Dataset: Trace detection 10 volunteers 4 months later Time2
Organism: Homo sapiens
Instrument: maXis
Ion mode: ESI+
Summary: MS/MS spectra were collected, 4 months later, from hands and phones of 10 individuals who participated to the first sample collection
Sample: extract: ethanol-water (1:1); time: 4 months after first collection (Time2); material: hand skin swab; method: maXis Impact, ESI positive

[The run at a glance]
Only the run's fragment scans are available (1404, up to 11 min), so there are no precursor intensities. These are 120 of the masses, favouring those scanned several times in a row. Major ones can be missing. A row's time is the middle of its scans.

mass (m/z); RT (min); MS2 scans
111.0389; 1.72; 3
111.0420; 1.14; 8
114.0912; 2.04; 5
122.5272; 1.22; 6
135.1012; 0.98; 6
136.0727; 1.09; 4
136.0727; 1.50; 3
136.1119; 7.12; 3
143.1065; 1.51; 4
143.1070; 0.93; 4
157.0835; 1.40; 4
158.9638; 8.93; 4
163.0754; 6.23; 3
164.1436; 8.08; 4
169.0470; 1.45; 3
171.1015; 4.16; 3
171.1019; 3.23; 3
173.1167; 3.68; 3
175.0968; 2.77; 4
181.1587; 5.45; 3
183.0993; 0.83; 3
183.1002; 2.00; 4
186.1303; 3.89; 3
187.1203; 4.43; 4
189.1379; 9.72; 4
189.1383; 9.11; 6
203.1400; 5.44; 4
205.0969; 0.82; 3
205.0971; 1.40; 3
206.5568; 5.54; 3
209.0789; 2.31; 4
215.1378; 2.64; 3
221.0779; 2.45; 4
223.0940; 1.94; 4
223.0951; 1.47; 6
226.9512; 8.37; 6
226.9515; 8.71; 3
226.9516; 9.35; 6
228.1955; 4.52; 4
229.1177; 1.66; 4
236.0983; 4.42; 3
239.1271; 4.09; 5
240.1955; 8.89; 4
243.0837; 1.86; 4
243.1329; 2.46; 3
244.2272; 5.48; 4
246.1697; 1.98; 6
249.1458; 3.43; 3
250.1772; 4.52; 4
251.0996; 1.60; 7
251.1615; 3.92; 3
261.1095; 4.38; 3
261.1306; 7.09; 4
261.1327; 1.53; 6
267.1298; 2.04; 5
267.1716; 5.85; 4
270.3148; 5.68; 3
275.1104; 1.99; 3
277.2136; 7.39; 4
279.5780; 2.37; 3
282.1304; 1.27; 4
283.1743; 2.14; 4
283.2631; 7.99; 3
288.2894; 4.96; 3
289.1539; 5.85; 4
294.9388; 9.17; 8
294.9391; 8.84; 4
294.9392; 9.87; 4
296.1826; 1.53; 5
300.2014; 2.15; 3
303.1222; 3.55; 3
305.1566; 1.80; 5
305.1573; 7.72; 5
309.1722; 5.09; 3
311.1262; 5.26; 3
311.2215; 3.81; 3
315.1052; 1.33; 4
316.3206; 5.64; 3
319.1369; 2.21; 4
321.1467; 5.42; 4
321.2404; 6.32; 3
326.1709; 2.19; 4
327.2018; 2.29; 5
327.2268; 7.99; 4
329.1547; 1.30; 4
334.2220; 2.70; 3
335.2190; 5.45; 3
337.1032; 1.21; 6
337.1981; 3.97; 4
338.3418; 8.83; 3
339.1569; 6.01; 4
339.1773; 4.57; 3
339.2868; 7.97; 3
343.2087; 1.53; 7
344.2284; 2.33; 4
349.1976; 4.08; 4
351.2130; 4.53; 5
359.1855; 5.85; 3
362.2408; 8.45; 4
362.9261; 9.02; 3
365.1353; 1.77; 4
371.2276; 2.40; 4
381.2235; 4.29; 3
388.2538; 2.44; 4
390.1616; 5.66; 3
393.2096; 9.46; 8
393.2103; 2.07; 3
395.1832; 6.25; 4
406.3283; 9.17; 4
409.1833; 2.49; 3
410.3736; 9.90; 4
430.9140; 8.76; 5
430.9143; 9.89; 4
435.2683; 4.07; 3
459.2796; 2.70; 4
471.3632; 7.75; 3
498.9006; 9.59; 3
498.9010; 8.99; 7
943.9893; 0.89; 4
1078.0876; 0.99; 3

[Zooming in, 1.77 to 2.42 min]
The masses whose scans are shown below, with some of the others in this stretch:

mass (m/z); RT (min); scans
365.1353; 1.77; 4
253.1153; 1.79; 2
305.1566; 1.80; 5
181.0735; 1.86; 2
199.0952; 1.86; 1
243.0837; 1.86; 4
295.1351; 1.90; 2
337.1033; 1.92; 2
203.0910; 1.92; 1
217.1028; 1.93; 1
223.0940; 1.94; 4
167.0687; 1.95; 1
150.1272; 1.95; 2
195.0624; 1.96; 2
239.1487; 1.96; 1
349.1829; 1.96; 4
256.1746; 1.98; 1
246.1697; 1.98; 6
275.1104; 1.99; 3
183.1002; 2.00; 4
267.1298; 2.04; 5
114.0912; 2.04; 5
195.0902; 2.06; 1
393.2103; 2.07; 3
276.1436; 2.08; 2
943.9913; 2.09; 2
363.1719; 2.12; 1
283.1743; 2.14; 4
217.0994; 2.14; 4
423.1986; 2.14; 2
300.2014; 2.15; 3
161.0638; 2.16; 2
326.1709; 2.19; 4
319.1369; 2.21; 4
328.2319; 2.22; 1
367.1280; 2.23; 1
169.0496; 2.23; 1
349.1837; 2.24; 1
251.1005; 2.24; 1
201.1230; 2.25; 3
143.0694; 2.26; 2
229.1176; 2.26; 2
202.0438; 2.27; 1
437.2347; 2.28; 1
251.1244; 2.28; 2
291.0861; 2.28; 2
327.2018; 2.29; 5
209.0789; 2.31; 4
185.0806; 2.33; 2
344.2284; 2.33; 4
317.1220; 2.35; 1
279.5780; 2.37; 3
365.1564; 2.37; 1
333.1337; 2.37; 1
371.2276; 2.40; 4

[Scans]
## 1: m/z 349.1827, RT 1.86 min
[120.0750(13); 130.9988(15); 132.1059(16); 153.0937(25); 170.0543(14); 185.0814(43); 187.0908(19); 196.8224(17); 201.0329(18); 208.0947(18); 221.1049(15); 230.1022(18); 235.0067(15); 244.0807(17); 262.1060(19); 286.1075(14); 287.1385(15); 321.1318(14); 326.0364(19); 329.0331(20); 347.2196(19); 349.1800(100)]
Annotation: Tentative composition C14H30NaO8+. Another ion of the same compound would help confirm this. Much of the strong signal is not assigned to this ion.

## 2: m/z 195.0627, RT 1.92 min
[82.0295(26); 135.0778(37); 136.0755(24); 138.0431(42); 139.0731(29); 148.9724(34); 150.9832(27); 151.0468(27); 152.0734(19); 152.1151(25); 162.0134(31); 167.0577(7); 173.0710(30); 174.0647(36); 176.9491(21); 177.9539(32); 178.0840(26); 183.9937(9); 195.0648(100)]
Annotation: Tentative composition C6H7N6O2+.

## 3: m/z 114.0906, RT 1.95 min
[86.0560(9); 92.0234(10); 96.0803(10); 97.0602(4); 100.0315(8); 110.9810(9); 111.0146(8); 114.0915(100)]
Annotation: Tentative composition C6H12NO+.

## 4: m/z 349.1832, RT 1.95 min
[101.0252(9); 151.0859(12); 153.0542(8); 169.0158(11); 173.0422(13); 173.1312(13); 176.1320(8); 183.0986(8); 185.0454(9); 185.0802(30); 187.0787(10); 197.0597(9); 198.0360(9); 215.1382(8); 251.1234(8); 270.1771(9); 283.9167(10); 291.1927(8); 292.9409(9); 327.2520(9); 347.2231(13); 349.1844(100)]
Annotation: Tentative composition C14H30NaO8+. Another ion of the same compound would help confirm this.

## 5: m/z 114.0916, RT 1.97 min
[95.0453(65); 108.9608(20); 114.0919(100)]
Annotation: Tentative composition C6H12NO+. A better scan would help confirm this.

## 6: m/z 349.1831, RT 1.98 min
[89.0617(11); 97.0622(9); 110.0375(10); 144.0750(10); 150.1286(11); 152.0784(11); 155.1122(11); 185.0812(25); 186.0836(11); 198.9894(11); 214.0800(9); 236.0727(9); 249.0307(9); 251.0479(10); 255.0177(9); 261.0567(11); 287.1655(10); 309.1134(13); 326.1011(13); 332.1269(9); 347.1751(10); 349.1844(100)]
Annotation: Tentative composition C14H30NaO8+. Another ion of the same compound would help confirm this.

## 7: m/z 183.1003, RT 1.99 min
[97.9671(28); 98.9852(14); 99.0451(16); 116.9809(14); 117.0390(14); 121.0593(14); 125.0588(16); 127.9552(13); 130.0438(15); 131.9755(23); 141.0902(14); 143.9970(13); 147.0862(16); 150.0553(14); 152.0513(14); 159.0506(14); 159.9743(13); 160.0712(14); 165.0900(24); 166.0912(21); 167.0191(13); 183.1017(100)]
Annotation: Tentative composition C10H15O3+. A better scan would help confirm this. Much of the strong signal is not assigned to this ion.

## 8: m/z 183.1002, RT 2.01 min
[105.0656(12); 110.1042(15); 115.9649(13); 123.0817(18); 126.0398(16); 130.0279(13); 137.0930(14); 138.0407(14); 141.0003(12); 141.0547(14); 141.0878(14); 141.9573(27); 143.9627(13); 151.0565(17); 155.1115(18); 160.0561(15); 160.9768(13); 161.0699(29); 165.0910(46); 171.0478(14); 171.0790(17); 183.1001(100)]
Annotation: Tentative composition C10H15O3+. Much of the strong signal is not assigned to this ion.

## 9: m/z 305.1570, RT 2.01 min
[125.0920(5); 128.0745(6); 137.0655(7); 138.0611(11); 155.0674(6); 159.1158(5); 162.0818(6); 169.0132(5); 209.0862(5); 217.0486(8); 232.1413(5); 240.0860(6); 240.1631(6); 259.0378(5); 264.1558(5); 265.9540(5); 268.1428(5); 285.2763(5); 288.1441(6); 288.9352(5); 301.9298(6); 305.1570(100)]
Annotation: Tentative composition C12H26NaO7+. Another ion of the same compound would help confirm this.

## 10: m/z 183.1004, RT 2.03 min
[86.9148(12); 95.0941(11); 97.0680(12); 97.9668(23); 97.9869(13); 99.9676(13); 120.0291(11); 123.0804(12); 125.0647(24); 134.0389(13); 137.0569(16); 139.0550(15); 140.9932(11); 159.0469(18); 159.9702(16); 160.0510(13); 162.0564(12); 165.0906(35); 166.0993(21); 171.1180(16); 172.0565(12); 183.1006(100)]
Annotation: Tentative composition C10H15O3+. A better scan would help confirm this. Much of the strong signal is not assigned to this ion.

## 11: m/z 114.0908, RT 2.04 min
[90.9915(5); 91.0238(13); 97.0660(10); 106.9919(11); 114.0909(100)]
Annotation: Tentative composition C6H12NO+.

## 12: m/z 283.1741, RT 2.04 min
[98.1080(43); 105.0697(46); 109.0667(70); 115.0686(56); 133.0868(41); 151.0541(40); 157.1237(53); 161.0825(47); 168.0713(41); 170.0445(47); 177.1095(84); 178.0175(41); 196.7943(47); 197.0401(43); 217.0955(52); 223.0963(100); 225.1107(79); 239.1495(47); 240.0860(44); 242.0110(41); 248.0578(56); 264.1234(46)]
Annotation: Tentative composition C12H27O7+. A better scan would help confirm this. Much of the strong signal is not assigned to this ion.

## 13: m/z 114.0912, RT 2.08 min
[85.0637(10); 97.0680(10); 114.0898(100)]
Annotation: Tentative composition C6H12NO+. A better scan would help confirm this. Estimated probability 0.89.
Annotated peaks:
  114.0898 = C6H12NO+ precursor
  85.0637 = C5H9O+ loss of CH3N

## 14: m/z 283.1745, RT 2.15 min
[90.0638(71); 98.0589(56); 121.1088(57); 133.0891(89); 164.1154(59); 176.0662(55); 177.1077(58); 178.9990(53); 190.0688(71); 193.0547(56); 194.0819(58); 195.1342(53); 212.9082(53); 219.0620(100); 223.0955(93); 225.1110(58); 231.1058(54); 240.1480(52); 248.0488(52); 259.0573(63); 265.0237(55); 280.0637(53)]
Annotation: Tentative composition C12H27O7+. A better scan would help confirm this. Much of the strong signal is not assigned to this ion.

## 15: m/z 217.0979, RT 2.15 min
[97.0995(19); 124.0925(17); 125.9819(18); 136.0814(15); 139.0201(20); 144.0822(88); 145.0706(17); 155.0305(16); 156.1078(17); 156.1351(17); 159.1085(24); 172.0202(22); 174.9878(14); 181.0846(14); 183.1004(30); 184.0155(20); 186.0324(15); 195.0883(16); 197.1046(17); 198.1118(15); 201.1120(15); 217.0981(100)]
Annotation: Tentative composition C12H13N2O2+. A better scan would help confirm this. Much of the strong signal is not assigned to this ion.

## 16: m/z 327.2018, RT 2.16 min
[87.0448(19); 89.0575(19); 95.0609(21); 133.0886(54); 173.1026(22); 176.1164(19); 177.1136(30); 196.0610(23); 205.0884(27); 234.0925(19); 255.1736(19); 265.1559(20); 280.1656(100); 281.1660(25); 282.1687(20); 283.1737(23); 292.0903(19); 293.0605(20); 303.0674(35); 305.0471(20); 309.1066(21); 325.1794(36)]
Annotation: Tentative composition C14H31O8+. A better scan would help confirm this. Much of the strong signal is not assigned to this ion.

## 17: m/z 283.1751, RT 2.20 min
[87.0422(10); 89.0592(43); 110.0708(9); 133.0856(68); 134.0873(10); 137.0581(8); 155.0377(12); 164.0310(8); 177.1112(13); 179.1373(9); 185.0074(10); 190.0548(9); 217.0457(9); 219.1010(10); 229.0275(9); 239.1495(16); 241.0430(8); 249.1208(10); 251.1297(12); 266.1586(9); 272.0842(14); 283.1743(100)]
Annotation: Tentatively Hexaethylene glycol, OCCOCCOCCOCCOCCOCCO (C12H26O7, [M+H]+).

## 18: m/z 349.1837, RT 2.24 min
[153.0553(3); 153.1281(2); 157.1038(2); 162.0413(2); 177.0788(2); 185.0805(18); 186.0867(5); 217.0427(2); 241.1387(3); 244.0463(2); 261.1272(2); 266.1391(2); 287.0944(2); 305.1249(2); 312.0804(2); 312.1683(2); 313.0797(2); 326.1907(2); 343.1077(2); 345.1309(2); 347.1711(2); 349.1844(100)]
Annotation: Tentatively heptaethylene glycol, OCCOCCOCCOCCOCCOCCOCCO or a related isomer (C14H30O8, [M+Na]+). Another ion of the same compound would help confirm this. Estimated probability 0.63.
Annotated peaks:
  349.1844 = C14H30NaO8+ precursor
  241.1387 = C11H22NaO4+
  185.0805 = C9H13O4+
  153.1281 = C10H17O+
  153.0553 = C8H9O3+

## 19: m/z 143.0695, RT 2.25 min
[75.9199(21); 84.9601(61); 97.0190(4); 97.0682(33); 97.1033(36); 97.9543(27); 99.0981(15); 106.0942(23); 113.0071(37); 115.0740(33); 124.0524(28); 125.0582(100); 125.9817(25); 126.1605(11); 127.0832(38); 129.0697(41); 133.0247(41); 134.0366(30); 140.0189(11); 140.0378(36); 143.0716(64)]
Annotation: Tentative composition C7H11O3+. Much of the strong signal is not assigned to this ion.

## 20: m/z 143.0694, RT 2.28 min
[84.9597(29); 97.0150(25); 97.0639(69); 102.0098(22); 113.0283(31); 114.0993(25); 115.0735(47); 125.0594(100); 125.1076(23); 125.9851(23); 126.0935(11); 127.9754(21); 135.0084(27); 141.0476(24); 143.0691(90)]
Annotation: Ion C7H11O3+, likely [M+H]+ of C7H10O3; structure open.

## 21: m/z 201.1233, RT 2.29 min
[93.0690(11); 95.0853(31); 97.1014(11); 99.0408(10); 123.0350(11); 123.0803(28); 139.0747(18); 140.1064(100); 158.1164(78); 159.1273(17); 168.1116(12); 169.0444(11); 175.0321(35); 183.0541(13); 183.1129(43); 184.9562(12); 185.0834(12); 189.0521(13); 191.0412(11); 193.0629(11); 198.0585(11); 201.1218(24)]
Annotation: Ion C9H17N2O3+, likely [M+H]+ of C9H16N2O3; structure open. Estimated probability 0.77.
Annotated peaks:
  201.1218 = C9H17N2O3+ precursor
  183.1129 = C9H15N2O2+ loss of H2O
  158.1164 = C8H16NO2+ loss of HNCO
  140.1064 = C8H14NO+ loss of CH3NO2
  139.0747 = C8H11O2+ loss of CH6N2O
  123.0803 = C8H11O+ loss of CH6N2O2
  97.1014 = C7H13+
  95.0853 = C7H11+
  93.0690 = C7H9+

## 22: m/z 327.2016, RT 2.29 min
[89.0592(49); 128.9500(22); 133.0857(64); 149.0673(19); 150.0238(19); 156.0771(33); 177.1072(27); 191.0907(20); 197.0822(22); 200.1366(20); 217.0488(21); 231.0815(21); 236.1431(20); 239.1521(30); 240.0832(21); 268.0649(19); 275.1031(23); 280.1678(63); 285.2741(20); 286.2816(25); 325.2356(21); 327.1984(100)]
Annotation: Tentatively heptaethylene glycol, OCCOCCOCCOCCOCCOCCOCCO (C14H30O8, [M+H]+). Much of the strong signal is not assigned to this ion.

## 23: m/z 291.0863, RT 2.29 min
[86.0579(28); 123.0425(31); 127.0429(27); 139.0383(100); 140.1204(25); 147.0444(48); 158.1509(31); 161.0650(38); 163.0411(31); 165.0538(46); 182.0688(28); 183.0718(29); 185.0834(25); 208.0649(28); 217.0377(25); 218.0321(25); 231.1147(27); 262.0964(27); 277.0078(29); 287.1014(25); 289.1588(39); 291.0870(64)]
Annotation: Tentative composition C15H15O6+. Much of the strong signal is not assigned to this ion.

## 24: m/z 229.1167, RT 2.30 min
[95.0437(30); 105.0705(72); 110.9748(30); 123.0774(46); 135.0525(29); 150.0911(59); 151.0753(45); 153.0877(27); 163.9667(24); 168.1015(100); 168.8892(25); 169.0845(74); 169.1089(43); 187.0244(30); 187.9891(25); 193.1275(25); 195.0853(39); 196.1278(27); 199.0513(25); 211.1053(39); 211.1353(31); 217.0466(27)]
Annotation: Tentative composition C10H17N2O4+. This spectrum alone may not be enough to confirm it.

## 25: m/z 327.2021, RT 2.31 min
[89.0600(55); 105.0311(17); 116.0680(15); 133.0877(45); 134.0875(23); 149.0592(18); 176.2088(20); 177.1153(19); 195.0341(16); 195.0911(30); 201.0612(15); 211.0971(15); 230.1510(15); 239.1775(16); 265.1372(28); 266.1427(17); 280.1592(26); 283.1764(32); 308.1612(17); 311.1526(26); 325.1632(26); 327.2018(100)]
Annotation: Tentatively heptaethylene glycol, OCCOCCOCCOCCOCCOCCOCCO (C14H30O8, [M+H]+). Much of the strong signal is not assigned to this ion.

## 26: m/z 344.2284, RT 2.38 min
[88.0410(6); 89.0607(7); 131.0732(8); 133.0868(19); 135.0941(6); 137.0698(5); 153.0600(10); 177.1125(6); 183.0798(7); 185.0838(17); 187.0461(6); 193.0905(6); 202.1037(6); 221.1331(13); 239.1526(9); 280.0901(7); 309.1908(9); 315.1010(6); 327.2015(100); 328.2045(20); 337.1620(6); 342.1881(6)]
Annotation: Appears at about the same time as scan 22, and the two masses fit one molecule, C14H30O8, as [M+H]+ there and [M+NH4]+ here. Likely heptaethylene glycol, OCCOCCOCCOCCOCCOCCOCCO (C14H30O8, [M+NH4]+). A better scan would help confirm this. Estimated probability 0.77.
Annotated peaks:
  327.2015 = C14H31O8+ loss of NH3
  309.1908 = C14H29O7+ loss of H2O + NH3
  187.0461 = C4H11O8+
  177.1125 = C8H17O4+ (piece *CCOCCOCCOCCO)
  133.0868 = C6H13O3+ (piece *CCOCCOCCO)
  89.0607 = C4H9O2+ (piece *CCOCCO)
Structure candidates for C14H30O8 [M+NH4]+, most likely first:
  heptaethylene glycol, OCCOCCOCCOCCOCCOCCOCCO, p=77%
  not listed, p=23%

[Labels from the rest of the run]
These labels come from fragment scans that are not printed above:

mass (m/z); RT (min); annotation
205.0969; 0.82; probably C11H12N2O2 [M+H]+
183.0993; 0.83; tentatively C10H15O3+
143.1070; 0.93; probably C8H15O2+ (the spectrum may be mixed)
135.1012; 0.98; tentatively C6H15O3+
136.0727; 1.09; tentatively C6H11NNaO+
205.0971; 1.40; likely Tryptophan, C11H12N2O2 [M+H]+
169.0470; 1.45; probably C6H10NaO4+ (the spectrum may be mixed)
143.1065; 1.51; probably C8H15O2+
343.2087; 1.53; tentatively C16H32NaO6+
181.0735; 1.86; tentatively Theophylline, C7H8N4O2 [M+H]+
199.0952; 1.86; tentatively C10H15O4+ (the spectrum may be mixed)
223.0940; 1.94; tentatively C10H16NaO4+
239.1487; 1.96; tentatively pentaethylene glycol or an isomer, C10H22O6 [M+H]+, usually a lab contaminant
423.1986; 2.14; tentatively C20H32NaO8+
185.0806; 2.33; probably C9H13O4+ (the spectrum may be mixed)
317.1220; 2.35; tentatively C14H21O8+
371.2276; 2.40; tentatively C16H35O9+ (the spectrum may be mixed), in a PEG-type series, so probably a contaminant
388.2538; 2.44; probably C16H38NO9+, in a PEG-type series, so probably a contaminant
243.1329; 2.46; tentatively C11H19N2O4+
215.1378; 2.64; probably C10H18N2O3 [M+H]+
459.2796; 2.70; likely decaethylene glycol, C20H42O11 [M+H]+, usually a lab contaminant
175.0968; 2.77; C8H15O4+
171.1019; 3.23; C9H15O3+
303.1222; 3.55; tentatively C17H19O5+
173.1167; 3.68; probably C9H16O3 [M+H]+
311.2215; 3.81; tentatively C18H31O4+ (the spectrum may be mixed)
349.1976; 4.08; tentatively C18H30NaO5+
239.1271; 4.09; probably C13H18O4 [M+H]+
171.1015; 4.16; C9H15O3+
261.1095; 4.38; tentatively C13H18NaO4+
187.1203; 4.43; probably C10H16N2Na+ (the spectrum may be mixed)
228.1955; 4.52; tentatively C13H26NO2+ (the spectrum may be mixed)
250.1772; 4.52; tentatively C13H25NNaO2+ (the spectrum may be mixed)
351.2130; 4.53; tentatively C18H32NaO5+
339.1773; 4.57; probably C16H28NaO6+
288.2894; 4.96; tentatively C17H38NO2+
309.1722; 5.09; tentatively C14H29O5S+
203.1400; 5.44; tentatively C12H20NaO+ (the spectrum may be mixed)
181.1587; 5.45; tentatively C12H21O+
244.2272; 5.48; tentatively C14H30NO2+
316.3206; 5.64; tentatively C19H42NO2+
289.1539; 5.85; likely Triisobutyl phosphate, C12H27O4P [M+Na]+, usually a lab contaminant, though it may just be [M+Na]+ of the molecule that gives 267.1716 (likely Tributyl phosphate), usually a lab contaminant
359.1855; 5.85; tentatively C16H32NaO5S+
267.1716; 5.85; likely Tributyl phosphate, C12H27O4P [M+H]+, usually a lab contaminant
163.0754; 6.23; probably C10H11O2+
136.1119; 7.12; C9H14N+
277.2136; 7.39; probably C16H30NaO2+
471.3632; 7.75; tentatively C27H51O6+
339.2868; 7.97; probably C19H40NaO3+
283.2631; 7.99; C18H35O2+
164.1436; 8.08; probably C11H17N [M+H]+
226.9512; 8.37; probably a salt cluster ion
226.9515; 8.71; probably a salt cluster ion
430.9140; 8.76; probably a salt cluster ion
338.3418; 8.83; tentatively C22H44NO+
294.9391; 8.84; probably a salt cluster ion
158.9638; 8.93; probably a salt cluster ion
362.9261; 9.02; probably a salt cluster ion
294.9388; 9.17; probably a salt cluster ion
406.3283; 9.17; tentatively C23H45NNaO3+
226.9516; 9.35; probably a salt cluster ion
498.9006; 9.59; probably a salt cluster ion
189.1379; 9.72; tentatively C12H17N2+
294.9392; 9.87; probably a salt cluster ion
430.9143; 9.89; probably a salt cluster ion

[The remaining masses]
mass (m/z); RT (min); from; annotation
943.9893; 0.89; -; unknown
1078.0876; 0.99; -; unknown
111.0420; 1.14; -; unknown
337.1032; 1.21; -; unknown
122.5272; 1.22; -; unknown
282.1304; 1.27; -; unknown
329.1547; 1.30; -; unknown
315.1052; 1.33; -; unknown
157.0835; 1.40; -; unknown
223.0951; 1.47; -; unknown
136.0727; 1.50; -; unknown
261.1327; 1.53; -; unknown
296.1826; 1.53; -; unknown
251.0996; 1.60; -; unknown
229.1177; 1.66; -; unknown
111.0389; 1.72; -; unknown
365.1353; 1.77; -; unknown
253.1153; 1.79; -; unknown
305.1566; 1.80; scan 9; tentatively C12H26NaO7+
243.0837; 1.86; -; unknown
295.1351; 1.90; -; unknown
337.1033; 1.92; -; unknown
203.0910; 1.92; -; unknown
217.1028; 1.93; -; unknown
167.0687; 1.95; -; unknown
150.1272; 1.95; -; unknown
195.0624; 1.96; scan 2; tentatively C6H7N6O2+
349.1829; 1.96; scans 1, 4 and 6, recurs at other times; tentatively C14H30NaO8+ (the spectrum may be mixed) (perhaps background, or a peak's tail)
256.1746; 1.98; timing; probably [M+NH4]+ of the molecule that gives 239.1487 (tentatively pentaethylene glycol or an isomer), usually a lab contaminant
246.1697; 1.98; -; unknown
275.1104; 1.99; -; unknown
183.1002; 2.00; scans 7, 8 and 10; tentatively C10H15O3+ (the spectrum may be mixed)
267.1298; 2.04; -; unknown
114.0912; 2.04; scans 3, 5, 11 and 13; tentatively C6H12NO+
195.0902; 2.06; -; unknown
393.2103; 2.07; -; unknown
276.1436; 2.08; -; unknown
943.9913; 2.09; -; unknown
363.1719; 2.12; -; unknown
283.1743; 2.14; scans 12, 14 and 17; tentatively Hexaethylene glycol, C12H26O7 [M+H]+, usually a lab contaminant
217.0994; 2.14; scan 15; tentatively C12H13N2O2+ (the spectrum may be mixed)
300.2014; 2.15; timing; probably [M+NH4]+ of the molecule that gives 283.1743 (tentatively Hexaethylene glycol), usually a lab contaminant
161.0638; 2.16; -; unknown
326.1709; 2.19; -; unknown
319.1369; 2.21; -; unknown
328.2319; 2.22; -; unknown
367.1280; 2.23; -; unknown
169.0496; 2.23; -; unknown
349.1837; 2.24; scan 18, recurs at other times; tentatively heptaethylene glycol or an isomer, C14H30O8 [M+Na]+, usually a lab contaminant (perhaps background, or a peak's tail)
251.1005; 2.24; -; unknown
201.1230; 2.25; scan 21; probably C9H16N2O3 [M+H]+
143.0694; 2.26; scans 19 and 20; probably C7H10O3 [M+H]+
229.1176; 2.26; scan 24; tentatively C10H17N2O4+
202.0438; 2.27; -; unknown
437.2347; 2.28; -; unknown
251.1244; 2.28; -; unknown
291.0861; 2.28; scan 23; tentatively C15H15O6+ (the spectrum may be mixed)
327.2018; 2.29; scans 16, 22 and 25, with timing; probably [M+H]+ of the molecule that gives 344.2284 (likely heptaethylene glycol), usually a lab contaminant
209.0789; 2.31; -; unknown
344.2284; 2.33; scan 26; likely heptaethylene glycol, C14H30O8 [M+NH4]+, usually a lab contaminant
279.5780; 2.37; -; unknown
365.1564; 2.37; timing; probably [M+K]+ of the molecule that gives 344.2284 (likely heptaethylene glycol), usually a lab contaminant
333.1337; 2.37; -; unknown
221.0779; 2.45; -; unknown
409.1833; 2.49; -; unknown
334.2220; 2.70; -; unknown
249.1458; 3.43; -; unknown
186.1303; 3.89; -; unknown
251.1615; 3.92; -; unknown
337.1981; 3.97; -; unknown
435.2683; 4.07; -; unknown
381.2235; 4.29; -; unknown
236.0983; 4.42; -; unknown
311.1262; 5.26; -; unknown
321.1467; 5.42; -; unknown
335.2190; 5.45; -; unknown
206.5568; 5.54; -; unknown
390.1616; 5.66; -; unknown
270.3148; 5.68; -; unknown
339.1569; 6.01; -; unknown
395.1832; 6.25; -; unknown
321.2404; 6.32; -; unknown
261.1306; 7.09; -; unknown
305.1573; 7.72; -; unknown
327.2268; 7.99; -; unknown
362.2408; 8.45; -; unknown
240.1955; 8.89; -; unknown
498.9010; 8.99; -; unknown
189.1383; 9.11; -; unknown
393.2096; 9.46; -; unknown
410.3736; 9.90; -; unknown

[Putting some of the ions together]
- At 1.96 min, 2 masses probably come from one molecule, tentatively pentaethylene glycol or an isomer (C10H22O6), usually a lab contaminant: 239.1487 [M+H]+ and 256.1746 [M+NH4]+.
- At 2.14 min, 2 masses probably come from one molecule, tentatively Hexaethylene glycol (C12H26O7), usually a lab contaminant: 283.1743 [M+H]+ and 300.2014 [M+NH4]+.
- At 2.33 min, 3 masses probably come from one molecule, likely heptaethylene glycol (C14H30O8), usually a lab contaminant: 344.2284 [M+NH4]+, 327.2018 [M+H]+ and 365.1564 [M+K]+.